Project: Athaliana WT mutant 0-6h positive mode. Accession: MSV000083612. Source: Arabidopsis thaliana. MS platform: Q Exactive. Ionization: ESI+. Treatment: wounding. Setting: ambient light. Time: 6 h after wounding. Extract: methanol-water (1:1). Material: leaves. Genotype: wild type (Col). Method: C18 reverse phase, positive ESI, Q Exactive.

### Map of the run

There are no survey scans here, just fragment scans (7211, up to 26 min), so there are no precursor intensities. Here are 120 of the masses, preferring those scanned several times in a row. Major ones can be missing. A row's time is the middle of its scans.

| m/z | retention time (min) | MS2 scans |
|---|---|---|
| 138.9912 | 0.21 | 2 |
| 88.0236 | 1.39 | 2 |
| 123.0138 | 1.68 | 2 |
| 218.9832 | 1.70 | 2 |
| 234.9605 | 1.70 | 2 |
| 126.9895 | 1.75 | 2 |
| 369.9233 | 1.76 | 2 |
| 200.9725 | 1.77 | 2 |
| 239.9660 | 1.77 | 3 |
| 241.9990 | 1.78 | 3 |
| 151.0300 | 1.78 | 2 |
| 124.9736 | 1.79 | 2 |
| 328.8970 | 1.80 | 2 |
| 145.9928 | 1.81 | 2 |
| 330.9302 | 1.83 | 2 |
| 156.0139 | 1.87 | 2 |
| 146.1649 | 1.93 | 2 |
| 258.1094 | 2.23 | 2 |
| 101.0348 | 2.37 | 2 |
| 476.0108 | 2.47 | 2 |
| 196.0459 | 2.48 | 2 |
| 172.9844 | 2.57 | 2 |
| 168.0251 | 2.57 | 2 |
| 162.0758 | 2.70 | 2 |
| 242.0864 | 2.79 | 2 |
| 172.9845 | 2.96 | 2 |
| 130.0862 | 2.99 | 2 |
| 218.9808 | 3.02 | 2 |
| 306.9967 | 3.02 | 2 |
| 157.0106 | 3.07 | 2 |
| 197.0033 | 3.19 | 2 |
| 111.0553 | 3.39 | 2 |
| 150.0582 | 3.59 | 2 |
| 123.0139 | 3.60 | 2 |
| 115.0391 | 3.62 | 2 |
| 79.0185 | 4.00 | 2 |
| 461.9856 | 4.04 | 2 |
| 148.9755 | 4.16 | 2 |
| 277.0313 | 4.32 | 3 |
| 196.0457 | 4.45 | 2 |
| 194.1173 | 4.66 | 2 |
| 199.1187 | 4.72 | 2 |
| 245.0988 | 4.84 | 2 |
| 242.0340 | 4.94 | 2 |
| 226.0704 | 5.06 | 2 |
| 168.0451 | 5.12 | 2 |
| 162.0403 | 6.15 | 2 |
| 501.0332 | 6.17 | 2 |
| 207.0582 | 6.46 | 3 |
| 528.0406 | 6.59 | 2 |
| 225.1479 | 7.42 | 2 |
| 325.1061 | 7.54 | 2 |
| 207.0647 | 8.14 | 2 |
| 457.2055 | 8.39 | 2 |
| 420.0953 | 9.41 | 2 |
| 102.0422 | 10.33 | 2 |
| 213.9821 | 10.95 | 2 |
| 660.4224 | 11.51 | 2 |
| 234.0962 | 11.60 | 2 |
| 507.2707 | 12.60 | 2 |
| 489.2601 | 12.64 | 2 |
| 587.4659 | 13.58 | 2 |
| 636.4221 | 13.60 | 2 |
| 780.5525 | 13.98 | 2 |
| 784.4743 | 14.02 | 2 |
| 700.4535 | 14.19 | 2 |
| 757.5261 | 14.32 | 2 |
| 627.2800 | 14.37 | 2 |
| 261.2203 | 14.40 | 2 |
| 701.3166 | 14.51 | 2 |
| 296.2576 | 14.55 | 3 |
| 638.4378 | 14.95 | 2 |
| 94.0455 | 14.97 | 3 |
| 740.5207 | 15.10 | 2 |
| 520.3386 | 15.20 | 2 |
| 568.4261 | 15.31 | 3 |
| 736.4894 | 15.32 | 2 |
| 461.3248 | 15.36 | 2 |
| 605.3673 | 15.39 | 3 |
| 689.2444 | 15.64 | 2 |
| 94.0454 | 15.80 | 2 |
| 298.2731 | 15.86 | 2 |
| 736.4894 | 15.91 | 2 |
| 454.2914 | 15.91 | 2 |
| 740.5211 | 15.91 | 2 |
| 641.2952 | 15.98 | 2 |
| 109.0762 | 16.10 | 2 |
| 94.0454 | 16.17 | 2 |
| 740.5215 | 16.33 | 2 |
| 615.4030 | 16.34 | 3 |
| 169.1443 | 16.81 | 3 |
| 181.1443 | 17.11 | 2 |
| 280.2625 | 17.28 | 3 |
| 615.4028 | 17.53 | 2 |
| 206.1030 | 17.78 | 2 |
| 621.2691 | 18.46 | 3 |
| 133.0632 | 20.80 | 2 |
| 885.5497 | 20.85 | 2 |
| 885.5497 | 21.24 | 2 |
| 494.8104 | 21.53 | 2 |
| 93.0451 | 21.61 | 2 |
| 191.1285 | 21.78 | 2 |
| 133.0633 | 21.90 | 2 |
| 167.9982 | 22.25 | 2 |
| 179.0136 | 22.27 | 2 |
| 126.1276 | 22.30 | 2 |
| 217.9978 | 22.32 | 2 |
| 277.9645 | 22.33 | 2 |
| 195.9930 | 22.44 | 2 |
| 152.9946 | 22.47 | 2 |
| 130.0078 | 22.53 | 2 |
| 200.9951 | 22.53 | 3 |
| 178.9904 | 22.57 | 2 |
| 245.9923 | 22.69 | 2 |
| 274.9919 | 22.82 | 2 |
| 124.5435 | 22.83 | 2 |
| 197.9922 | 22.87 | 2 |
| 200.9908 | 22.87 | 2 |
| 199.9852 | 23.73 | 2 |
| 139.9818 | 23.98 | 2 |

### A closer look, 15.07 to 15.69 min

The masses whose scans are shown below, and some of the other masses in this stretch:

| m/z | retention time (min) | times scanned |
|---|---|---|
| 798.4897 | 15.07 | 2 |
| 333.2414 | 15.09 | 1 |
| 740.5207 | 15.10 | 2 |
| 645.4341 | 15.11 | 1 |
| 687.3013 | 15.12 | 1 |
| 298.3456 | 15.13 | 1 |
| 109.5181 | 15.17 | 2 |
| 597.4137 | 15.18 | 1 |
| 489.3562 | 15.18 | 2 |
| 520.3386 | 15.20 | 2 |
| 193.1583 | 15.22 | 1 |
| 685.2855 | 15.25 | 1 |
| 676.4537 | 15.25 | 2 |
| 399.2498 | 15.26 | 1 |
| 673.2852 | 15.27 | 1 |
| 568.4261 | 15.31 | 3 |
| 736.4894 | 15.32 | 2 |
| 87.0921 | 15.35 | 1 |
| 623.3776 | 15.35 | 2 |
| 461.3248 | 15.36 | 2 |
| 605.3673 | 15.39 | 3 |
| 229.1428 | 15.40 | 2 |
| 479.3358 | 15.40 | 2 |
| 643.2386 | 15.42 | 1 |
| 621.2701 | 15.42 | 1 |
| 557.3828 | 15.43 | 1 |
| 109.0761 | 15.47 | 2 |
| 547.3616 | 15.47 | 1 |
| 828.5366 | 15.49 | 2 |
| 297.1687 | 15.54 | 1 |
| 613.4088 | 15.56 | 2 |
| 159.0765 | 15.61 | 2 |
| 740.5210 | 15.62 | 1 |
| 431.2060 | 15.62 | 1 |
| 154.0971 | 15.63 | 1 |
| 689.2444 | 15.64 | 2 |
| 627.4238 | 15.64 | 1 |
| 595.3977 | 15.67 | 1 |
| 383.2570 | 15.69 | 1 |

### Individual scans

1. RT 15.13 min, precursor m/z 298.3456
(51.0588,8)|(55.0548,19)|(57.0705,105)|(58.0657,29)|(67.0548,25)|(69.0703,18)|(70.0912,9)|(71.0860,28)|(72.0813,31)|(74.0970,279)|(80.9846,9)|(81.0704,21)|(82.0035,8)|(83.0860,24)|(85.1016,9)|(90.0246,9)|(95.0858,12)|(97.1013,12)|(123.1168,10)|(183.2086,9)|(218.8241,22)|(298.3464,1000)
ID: Composition C20H44N+; not identified further.
Peaks: 55.0548 C4H7+; 57.0705 C4H9+; 58.0657 C3H8N+; 69.0703 C5H9+; 71.0860 C5H11+; 72.0813 C4H10N+; 74.0970 C4H12N+; 83.0860 C6H11+; 97.1013 C7H13+; 298.3464 C20H44N+ (precursor)

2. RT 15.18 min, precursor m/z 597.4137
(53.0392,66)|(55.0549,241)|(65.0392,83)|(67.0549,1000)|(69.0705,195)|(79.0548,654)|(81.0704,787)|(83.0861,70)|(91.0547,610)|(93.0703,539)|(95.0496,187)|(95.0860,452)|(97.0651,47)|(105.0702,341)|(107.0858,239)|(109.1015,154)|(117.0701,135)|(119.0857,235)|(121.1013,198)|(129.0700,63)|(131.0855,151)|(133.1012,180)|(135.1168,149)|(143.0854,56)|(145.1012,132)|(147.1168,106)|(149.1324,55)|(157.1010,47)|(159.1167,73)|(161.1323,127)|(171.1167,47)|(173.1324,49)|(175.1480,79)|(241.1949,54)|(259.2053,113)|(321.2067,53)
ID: Tentative composition C37H57O6+.
Peaks: 53.0392 C4H5+; 55.0549 C4H7+; 65.0392 C5H5+; 67.0549 C5H7+; 69.0705 C5H9+; 79.0548 C6H7+; 81.0704 C6H9+; 83.0861 C6H11+; 91.0547 C7H7+; 93.0703 C7H9+; 95.0496 C6H7O+; 95.0860 C7H11+; 97.0651 C6H9O+; 105.0702 C8H9+; 107.0858 C8H11+; 109.1015 C8H13+; 117.0701 C9H9+; 119.0857 C9H11+; 121.1013 C9H13+; 129.0700 C10H9+; 131.0855 C10H11+; 133.1012 C10H13+; 135.1168 C10H15+; 143.0854 C11H11+; 145.1012 C11H13+; 147.1168 C11H15+; 149.1324 C11H17+; 157.1010 C12H13+; 159.1167 C12H15+; 161.1323 C12H17+; 171.1167 C13H15+; 173.1324 C13H17+; 175.1480 C13H19+; 241.1949 C18H25+; 259.2053 C18H27O+; 321.2067 C19H29O4+

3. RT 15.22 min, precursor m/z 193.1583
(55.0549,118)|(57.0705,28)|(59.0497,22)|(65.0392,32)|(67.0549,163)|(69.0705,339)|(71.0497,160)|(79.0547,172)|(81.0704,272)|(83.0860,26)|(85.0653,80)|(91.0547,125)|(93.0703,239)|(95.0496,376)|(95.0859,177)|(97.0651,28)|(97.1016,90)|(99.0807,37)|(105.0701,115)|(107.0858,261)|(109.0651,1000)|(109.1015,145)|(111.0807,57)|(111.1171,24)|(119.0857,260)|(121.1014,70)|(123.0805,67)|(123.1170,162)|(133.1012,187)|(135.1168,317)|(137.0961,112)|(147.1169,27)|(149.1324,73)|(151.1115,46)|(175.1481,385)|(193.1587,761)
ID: Composition C13H21O+; not identified further.
Ranked candidates for C13H20O [M+H]+: Ionone, CC(=O)C=CC1C(C)=CCCC1(C)C (0.39); pseudoionone, CC(=O)C=CC=C(C)CCC=C(C)C (0.10); 7-methyl-4-propan-2-yl-1,3,3a,4,5,7a-hexahydroinden-2-one, CC1=CCC(C(C)C)C2CC(=O)CC12 (0.04); not listed (0.47)
Peaks: 55.0549 C4H7+; 67.0549 C5H7+; 69.0705 C5H9+; 71.0497 C4H7O+; 79.0547 C6H7+; 81.0704 C6H9+; 85.0653 C5H9O+; 91.0547 C7H7+; 93.0703 C7H9+; 95.0496 C6H7O+ (loss of C7H14); 95.0859 C7H11+ (loss of C6H10O); 97.1016 C7H13+ (loss of C6H8O); 105.0701 C8H9+ (loss of C5H12O); 107.0858 C8H11+ (loss of C5H10O); 109.0651 C7H9O+ (loss of C6H12); 109.1015 C8H13+ (loss of C5H8O); 111.0807 C7H11O+ (loss of C6H10); 119.0857 C9H11+ (loss of C4H10O); 121.1014 C9H13+ (loss of C4H8O); 123.0805 C8H11O+ (loss of C5H10); 123.1170 C9H15+ (loss of C4H6O); 133.1012 C10H13+ (loss of C3H8O); 135.1168 C10H15+ (loss of C3H6O); 137.0961 C9H13O+ (loss of C4H8); 149.1324 C11H17+ (loss of C2H4O); 151.1115 C10H15O+ (loss of C3H6); 175.1481 C13H19+ (loss of H2O); 193.1587 C13H21O+ (precursor)

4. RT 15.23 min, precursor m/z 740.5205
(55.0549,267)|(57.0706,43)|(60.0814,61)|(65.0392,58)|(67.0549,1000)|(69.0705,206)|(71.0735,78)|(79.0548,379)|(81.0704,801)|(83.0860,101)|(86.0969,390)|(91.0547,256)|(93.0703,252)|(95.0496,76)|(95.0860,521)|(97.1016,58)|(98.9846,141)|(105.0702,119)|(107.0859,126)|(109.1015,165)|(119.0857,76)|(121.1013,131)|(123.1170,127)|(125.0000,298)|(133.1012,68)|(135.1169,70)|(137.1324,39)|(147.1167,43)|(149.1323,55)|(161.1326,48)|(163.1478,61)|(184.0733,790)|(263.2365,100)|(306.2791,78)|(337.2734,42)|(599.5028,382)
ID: Composition C41H75NO8P+; not identified further.
Peaks: 55.0549 C4H7+; 57.0706 C4H9+; 60.0814 C3H10N+; 65.0392 C5H5+; 67.0549 C5H7+; 69.0705 C5H9+; 79.0548 C6H7+; 81.0704 C6H9+; 83.0860 C6H11+; 86.0969 C5H12N+; 91.0547 C7H7+; 93.0703 C7H9+; 95.0496 C6H7O+; 95.0860 C7H11+; 97.1016 C7H13+; 98.9846 H4O4P+; 105.0702 C8H9+; 107.0859 C8H11+; 109.1015 C8H13+; 119.0857 C9H11+; 121.1013 C9H13+; 123.1170 C9H15+; 125.0000 C2H6O4P+; 133.1012 C10H13+; 135.1169 C10H15+; 147.1167 C11H15+; 149.1323 C11H17+; 161.1326 C12H17+; 163.1478 C12H19+; 184.0733 C5H15NO4P+; 306.2791 C20H36NO+; 337.2734 C21H37O3+; 599.5028 C39H67O4+

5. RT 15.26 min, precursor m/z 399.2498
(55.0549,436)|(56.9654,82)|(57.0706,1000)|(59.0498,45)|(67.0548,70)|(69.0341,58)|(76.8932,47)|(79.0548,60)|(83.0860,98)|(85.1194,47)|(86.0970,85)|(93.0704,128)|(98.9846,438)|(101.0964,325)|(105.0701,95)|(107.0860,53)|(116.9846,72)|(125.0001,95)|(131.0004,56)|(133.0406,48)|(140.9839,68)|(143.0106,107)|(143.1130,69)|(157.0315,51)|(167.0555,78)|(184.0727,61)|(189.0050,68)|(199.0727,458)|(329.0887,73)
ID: Formula C18H39O7P, ion [M+H]+. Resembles Tri(butoxyethyl)phosphate (CCCCOCCOP(=O)(OCCOCCCC)OCCOCCCC) but not peak for peak; possibly an isomer.
Peaks: 55.0549 C4H7+; 57.0706 C4H9+; 59.0498 C3H7O+; 83.0860 C6H11+; 98.9846 H4O4P+; 101.0964 C6H13O+; 125.0001 C2H6O4P+; 143.0106 C2H8O5P+; 199.0727 C6H16O5P+

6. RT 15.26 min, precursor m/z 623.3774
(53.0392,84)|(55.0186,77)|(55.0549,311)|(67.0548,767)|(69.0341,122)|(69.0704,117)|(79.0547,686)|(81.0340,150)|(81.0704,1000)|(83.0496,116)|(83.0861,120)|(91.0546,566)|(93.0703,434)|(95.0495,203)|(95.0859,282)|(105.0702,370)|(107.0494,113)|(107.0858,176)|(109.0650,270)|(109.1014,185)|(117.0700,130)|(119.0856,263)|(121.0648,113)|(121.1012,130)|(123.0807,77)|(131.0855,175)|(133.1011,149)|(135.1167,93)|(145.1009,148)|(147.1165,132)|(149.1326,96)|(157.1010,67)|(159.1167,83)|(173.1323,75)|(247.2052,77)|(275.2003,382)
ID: Tentative composition C34H55O10+.
Peaks: 53.0392 C4H5+; 55.0186 C3H3O+; 55.0549 C4H7+; 67.0548 C5H7+; 69.0341 C4H5O+; 69.0704 C5H9+; 79.0547 C6H7+; 81.0340 C5H5O+; 81.0704 C6H9+; 83.0496 C5H7O+; 83.0861 C6H11+; 91.0546 C7H7+; 93.0703 C7H9+; 95.0495 C6H7O+; 95.0859 C7H11+; 105.0702 C8H9+; 107.0494 C7H7O+; 107.0858 C8H11+; 109.0650 C7H9O+; 109.1014 C8H13+; 117.0700 C9H9+; 119.0856 C9H11+; 121.0648 C8H9O+; 121.1012 C9H13+; 123.0807 C8H11O+; 131.0855 C10H11+; 133.1011 C10H13+; 135.1167 C10H15+; 145.1009 C11H13+; 147.1165 C11H15+; 149.1326 C11H17+; 157.1010 C12H13+; 159.1167 C12H15+; 173.1323 C13H17+; 275.2003 C18H27O2+

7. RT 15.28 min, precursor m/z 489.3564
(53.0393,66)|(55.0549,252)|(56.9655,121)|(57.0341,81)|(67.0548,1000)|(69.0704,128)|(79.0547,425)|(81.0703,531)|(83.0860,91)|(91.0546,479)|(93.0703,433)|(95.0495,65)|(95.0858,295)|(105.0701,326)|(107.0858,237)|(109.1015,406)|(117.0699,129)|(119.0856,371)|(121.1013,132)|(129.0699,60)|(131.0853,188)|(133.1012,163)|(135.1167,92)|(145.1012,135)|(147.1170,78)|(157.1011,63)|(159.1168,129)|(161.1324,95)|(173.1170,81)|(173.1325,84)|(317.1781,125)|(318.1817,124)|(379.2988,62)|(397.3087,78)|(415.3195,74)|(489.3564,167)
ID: Composition C30H49O5+; not identified further.
Peaks: 53.0393 C4H5+; 55.0549 C4H7+; 57.0341 C3H5O+; 67.0548 C5H7+; 69.0704 C5H9+; 79.0547 C6H7+; 81.0703 C6H9+; 83.0860 C6H11+; 91.0546 C7H7+; 93.0703 C7H9+; 95.0495 C6H7O+; 95.0858 C7H11+; 105.0701 C8H9+; 107.0858 C8H11+; 109.1015 C8H13+; 117.0699 C9H9+; 119.0856 C9H11+; 121.1013 C9H13+; 129.0699 C10H9+; 131.0853 C10H11+; 133.1012 C10H13+; 135.1167 C10H15+; 145.1012 C11H13+; 147.1170 C11H15+; 157.1011 C12H13+; 159.1168 C12H15+; 161.1324 C12H17+; 173.1170 C9H17O3+; 173.1325 C13H17+; 489.3564 C30H49O5+ (precursor)

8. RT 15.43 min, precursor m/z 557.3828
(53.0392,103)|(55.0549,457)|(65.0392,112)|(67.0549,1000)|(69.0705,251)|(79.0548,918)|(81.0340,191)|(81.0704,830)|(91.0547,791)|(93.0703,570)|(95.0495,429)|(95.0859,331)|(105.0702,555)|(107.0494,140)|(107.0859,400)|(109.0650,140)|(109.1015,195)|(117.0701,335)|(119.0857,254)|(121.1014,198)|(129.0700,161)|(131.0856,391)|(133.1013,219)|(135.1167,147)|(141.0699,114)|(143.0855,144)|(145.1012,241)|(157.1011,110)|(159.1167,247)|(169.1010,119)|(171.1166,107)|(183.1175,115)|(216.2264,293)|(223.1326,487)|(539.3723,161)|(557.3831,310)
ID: Composition C34H53O6+; not identified further.
Peaks: 53.0392 C4H5+; 55.0549 C4H7+; 65.0392 C5H5+; 67.0549 C5H7+; 69.0705 C5H9+; 79.0548 C6H7+; 81.0340 C5H5O+; 81.0704 C6H9+; 91.0547 C7H7+; 93.0703 C7H9+; 95.0495 C6H7O+; 95.0859 C7H11+; 105.0702 C8H9+; 107.0494 C7H7O+; 107.0859 C8H11+; 109.0650 C7H9O+; 109.1015 C8H13+; 117.0701 C9H9+; 119.0857 C9H11+; 121.1014 C9H13+; 129.0700 C10H9+; 131.0856 C10H11+; 133.1013 C10H13+; 135.1167 C10H15+; 141.0699 C11H9+; 143.0855 C11H11+; 145.1012 C11H13+; 157.1011 C12H13+; 159.1167 C12H15+; 169.1010 C13H13+; 171.1166 C13H15+; 183.1175 C14H15+; 223.1326 C13H19O3+; 557.3831 C34H53O6+ (precursor)

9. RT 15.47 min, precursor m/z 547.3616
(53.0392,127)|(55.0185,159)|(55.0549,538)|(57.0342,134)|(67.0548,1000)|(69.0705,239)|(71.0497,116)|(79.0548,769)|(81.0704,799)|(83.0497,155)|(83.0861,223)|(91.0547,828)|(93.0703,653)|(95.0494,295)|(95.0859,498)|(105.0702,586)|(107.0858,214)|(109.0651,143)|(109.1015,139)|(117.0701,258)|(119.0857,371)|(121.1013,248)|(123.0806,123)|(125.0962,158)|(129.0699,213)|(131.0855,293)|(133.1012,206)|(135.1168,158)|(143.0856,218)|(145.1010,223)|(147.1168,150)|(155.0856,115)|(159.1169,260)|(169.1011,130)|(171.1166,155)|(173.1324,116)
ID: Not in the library, but it fragments like Cucurbitacin q1 (CC(=O)OC(C)(C)C=CC(=O)C(C)(O)C1C(O)CC2(C)C3CC=C4C(CC(O)C(O)C4(C)C)C3(C)C(=O)CC12C) offset by -13.9793 = +H2 -O. 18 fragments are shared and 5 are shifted. Likely C32H50O7, observed as [M+H]+. Treat the relationship as a lead only.
Peaks: 55.0549 C4H7+; 67.0548 C5H7+; 69.0705 C5H9+; 81.0704 C6H9+; 83.0861 C6H11+; 91.0547 C7H7+; 93.0703 C7H9+; 95.0494 C6H7O+; 95.0859 C7H11+; 105.0702 C8H9+; 107.0858 C8H11+; 109.1015 C8H13+; 119.0857 C9H11+; 121.1013 C9H13+; 123.0806 C8H11O+; 131.0855 C10H11+; 133.1012 C10H13+; 145.1010 C11H13+; 147.1168 C11H15+; 159.1169 C12H15+; 171.1166 C13H15+; 173.1324 C13H17+

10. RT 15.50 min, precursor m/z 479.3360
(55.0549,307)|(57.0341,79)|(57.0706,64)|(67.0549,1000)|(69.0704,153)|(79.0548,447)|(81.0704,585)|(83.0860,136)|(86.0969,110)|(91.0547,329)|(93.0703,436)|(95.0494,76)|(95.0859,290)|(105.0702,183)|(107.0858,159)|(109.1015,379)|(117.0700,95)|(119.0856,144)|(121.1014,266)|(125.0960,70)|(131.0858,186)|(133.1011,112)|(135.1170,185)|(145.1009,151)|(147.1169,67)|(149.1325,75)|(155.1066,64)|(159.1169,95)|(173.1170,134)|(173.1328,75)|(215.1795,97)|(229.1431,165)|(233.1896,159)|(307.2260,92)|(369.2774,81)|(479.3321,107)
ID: The ion is best explained as C28H47O6+.
Peaks: 55.0549 C4H7+; 57.0341 C3H5O+; 57.0706 C4H9+; 67.0549 C5H7+; 69.0704 C5H9+; 79.0548 C6H7+; 81.0704 C6H9+; 83.0860 C6H11+; 91.0547 C7H7+; 93.0703 C7H9+; 95.0494 C6H7O+; 95.0859 C7H11+; 105.0702 C8H9+; 107.0858 C8H11+; 109.1015 C8H13+; 117.0700 C9H9+; 119.0856 C9H11+; 121.1014 C9H13+; 125.0960 C8H13O+; 131.0858 C10H11+; 133.1011 C10H13+; 135.1170 C10H15+; 145.1009 C11H13+; 147.1169 C11H15+; 149.1325 C11H17+; 155.1066 C9H15O2+; 159.1169 C12H15+; 173.1170 C9H17O3+; 173.1328 C13H17+; 215.1795 C16H23+

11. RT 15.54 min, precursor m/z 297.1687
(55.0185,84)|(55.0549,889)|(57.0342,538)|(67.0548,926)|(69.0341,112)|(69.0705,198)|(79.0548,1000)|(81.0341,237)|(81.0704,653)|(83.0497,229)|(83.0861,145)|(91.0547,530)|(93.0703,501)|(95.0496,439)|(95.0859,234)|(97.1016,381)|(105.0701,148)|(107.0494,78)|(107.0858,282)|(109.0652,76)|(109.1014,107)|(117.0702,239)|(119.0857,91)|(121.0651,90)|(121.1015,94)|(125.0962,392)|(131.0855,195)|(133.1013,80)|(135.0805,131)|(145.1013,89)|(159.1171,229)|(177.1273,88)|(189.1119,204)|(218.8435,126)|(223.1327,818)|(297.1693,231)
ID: Composition C16H25O5+; not identified further.
Peaks: 55.0185 C3H3O+; 55.0549 C4H7+; 57.0342 C3H5O+; 67.0548 C5H7+; 69.0341 C4H5O+; 69.0705 C5H9+; 79.0548 C6H7+; 81.0341 C5H5O+; 81.0704 C6H9+; 83.0497 C5H7O+; 83.0861 C6H11+; 91.0547 C7H7+; 93.0703 C7H9+; 95.0496 C6H7O+; 95.0859 C7H11+; 97.1016 C7H13+; 105.0701 C8H9+; 107.0494 C7H7O+; 107.0858 C8H11+; 109.0652 C7H9O+; 109.1014 C8H13+; 117.0702 C9H9+; 119.0857 C9H11+; 121.0651 C8H9O+; 121.1015 C9H13+; 125.0962 C8H13O+; 131.0855 C10H11+; 133.1013 C10H13+; 135.0805 C9H11O+; 145.1013 C11H13+; 159.1171 C12H15+; 177.1273 C12H17O+; 189.1119 C9H17O4+; 223.1327 C13H19O3+ (loss of C3H6O2); 297.1693 C16H25O5+ (precursor)

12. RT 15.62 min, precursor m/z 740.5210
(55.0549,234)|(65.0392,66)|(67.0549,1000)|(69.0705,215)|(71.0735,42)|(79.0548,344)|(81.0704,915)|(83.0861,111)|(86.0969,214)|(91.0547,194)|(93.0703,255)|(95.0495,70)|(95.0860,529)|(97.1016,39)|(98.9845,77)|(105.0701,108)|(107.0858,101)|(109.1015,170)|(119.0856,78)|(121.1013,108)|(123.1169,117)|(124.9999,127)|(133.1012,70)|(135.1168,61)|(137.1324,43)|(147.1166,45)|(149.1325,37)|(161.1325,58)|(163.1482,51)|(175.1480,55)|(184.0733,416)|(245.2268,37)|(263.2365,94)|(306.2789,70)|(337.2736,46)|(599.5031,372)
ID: Composition C41H75NO8P+; not identified further.
Peaks: 55.0549 C4H7+; 65.0392 C5H5+; 67.0549 C5H7+; 69.0705 C5H9+; 79.0548 C6H7+; 81.0704 C6H9+; 83.0861 C6H11+; 86.0969 C5H12N+; 91.0547 C7H7+; 93.0703 C7H9+; 95.0495 C6H7O+; 95.0860 C7H11+; 98.9845 H4O4P+; 105.0701 C8H9+; 107.0858 C8H11+; 109.1015 C8H13+; 119.0856 C9H11+; 121.1013 C9H13+; 123.1169 C9H15+; 124.9999 C2H6O4P+; 133.1012 C10H13+; 135.1168 C10H15+; 137.1324 C10H17+; 147.1166 C11H15+; 161.1325 C12H17+; 163.1482 C12H19+; 175.1480 C13H19+; 184.0733 C5H15NO4P+; 306.2789 C20H36NO+; 337.2736 C21H37O3+; 599.5031 C39H67O4+

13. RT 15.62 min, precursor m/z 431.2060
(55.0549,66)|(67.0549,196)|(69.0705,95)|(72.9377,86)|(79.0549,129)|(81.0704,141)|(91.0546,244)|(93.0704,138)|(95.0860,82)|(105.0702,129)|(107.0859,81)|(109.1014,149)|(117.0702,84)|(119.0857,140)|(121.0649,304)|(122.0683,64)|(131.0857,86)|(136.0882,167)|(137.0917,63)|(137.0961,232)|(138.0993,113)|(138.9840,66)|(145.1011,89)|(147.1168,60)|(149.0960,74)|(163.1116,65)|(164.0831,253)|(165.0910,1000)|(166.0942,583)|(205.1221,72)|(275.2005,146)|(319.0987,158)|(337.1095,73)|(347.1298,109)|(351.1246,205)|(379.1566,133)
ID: Tentative composition C24H31O7+.
Peaks: 55.0549 C4H7+; 67.0549 C5H7+; 69.0705 C5H9+; 79.0549 C6H7+; 81.0704 C6H9+; 91.0546 C7H7+; 93.0704 C7H9+; 95.0860 C7H11+; 105.0702 C8H9+; 107.0859 C8H11+; 109.1014 C8H13+; 117.0702 C9H9+; 119.0857 C9H11+; 121.0649 C8H9O+; 131.0857 C10H11+; 136.0882 C9H12O+•; 137.0961 C9H13O+; 145.1011 C11H13+; 147.1168 C11H15+; 149.0960 C10H13O+; 163.1116 C11H15O+; 164.0831 C10H12O2+•; 165.0910 C10H13O2+; 205.1221 C13H17O2+; 275.2005 C18H27O2+; 347.1298 C22H19O4+; 351.1246 C21H19O5+; 379.1566 C23H23O5+

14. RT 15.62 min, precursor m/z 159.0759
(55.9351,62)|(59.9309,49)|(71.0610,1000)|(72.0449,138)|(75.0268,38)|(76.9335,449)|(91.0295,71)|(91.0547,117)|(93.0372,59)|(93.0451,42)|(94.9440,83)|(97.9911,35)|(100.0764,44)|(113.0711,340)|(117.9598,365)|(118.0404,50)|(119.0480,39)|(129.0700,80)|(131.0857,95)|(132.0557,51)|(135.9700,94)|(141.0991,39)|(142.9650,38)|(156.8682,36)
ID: Ion C6H11N2O3+, likely [M+H]+ of C6H10N2O3; structure open.
Peaks: 71.0610 C3H7N2+ (loss of C3H4O3); 72.0449 C3H6NO+ (loss of C3H5NO2); 91.0295 C5H3N2+; 93.0451 C5H5N2+; 100.0764 C5H10NO+ (loss of CHNO2); 113.0711 C5H9N2O+ (loss of CH2O2)

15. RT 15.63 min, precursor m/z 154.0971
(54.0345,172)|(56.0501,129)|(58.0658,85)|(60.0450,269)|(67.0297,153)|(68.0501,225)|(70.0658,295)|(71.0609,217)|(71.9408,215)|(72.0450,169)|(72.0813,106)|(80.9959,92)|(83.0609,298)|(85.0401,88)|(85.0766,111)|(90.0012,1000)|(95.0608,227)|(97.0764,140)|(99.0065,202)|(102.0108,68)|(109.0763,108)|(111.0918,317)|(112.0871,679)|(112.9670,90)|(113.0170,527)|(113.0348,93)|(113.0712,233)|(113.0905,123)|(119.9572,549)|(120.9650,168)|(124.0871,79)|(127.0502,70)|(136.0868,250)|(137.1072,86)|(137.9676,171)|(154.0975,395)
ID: Ion C7H12N3O+, likely [M+H]+ of C7H11N3O; structure open.
Ranked candidates for C7H11N3O [M+H]+: N-Acetylhistamine, CC(=O)NCCc1c[nH]cn1 (0.12); C=NC=C(N=CC)NC(C)=O (0.03); not listed (0.85)
Peaks: 54.0345 C3H4N+; 56.0501 C3H6N+ (loss of C4H6N2O); 58.0658 C3H8N+ (loss of C4H4N2O); 60.0450 C2H6NO+ (loss of C5H6N2); 67.0297 C3H3N2+ (loss of C4H9NO); 68.0501 C4H6N+ (loss of C3H6N2O); 70.0658 C4H8N+ (loss of C3H4N2O); 71.0609 C3H7N2+ (loss of C4H5NO); 72.0450 C3H6NO+ (loss of C4H6N2); 72.0813 C4H10N+ (loss of C3H2N2O); 83.0609 C4H7N2+ (loss of C3H5NO); 85.0401 C3H5N2O+ (loss of C4H7N); 85.0766 C4H9N2+ (loss of C3H3NO); 95.0608 C5H7N2+ (loss of C2H5NO); 97.0764 C5H9N2+ (loss of C2H3NO); 109.0763 C6H9N2+ (loss of CH3NO); 111.0918 C6H11N2+ (loss of HNCO); 112.0871 C5H10N3+ (loss of C2H2O); 113.0712 C5H9N2O+ (loss of C2H3N); 124.0871 C6H10N3+ (loss of CH2O); 136.0868 C7H10N3+ (loss of H2O); 154.0975 C7H12N3O+ (precursor)

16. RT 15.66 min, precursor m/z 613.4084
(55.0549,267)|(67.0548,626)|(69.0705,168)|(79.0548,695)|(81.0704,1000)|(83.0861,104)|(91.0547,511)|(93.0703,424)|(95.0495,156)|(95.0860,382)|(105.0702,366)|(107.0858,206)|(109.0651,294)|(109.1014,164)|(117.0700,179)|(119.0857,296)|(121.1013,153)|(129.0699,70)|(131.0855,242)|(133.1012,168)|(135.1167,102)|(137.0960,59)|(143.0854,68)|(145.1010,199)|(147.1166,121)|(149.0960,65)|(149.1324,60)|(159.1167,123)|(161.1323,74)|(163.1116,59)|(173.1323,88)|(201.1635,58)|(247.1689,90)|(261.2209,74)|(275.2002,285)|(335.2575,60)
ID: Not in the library, but it fragments like carbenoxolone (CC1(C(=O)O)CCC2(C)CCC3(C)C(=CC(=O)C4C5(C)CCC(OC(=O)CCC(=O)O)C(C)(C)C5CCC43C)C2C1) offset by +42.0470 = +C3H6. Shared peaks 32, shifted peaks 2. That gives C37H56O7 ([M+H]+). Treat the relationship as a lead only.
Peaks: 55.0549 C4H7+; 67.0548 C5H7+; 69.0705 C5H9+; 79.0548 C6H7+; 81.0704 C6H9+; 83.0861 C6H11+; 91.0547 C7H7+; 93.0703 C7H9+; 95.0495 C6H7O+; 95.0860 C7H11+; 105.0702 C8H9+; 107.0858 C8H11+; 109.0651 C7H9O+; 109.1014 C8H13+; 119.0857 C9H11+; 121.1013 C9H13+; 131.0855 C10H11+; 133.1012 C10H13+; 135.1167 C10H15+; 137.0960 C9H13O+; 143.0854 C11H11+; 145.1010 C11H13+; 147.1166 C11H15+; 149.0960 C10H13O+; 149.1324 C11H17+; 159.1167 C12H15+; 161.1323 C12H17+; 163.1116 C11H15O+; 173.1323 C13H17+; 201.1635 C15H21+

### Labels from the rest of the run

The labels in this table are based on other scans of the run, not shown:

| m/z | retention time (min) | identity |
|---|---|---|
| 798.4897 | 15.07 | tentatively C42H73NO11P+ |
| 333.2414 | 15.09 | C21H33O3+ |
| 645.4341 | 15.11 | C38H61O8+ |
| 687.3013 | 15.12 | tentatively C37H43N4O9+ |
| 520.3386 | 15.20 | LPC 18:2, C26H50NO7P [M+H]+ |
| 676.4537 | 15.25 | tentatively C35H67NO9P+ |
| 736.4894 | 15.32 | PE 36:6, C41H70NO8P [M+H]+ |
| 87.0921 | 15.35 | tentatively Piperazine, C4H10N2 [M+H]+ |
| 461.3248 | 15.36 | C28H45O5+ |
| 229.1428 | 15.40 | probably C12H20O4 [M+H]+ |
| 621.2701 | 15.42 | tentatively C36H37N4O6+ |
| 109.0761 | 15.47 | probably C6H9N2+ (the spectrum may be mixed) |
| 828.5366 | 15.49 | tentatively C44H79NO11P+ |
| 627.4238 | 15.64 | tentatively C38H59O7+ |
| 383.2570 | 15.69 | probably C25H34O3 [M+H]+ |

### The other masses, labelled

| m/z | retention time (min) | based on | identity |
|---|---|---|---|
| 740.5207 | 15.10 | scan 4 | C41H75NO8P+ |
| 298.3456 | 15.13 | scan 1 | C20H44N+ |
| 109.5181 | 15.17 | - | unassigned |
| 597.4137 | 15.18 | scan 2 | tentatively C37H57O6+ |
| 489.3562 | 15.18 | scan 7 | C30H49O5+ |
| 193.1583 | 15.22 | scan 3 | C13H21O+ |
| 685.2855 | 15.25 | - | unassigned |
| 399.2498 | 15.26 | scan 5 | tentatively Tri(butoxyethyl)phosphate or an isomer, C18H39O7P [M+H]+, usually a lab contaminant |
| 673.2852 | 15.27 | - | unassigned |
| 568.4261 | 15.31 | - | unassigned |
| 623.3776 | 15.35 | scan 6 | tentatively C34H55O10+ |
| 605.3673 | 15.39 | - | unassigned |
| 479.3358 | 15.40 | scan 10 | C28H47O6+ |
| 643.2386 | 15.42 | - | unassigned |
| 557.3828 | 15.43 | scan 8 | C34H53O6+ |
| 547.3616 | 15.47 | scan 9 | probably C32H50O7 [M+H]+ |
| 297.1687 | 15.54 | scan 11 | C16H25O5+ |
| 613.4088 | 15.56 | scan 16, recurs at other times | probably C37H56O7 [M+H]+ (perhaps background, or a peak's tail) |
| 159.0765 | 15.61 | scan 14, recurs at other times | probably C6H10N2O3 [M+H]+ (perhaps background, or a peak's tail) |
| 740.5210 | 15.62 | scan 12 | C41H75NO8P+ |
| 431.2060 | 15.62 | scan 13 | tentatively C24H31O7+ |
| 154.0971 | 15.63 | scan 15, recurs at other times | probably C7H11N3O [M+H]+ (perhaps background, or a peak's tail) |
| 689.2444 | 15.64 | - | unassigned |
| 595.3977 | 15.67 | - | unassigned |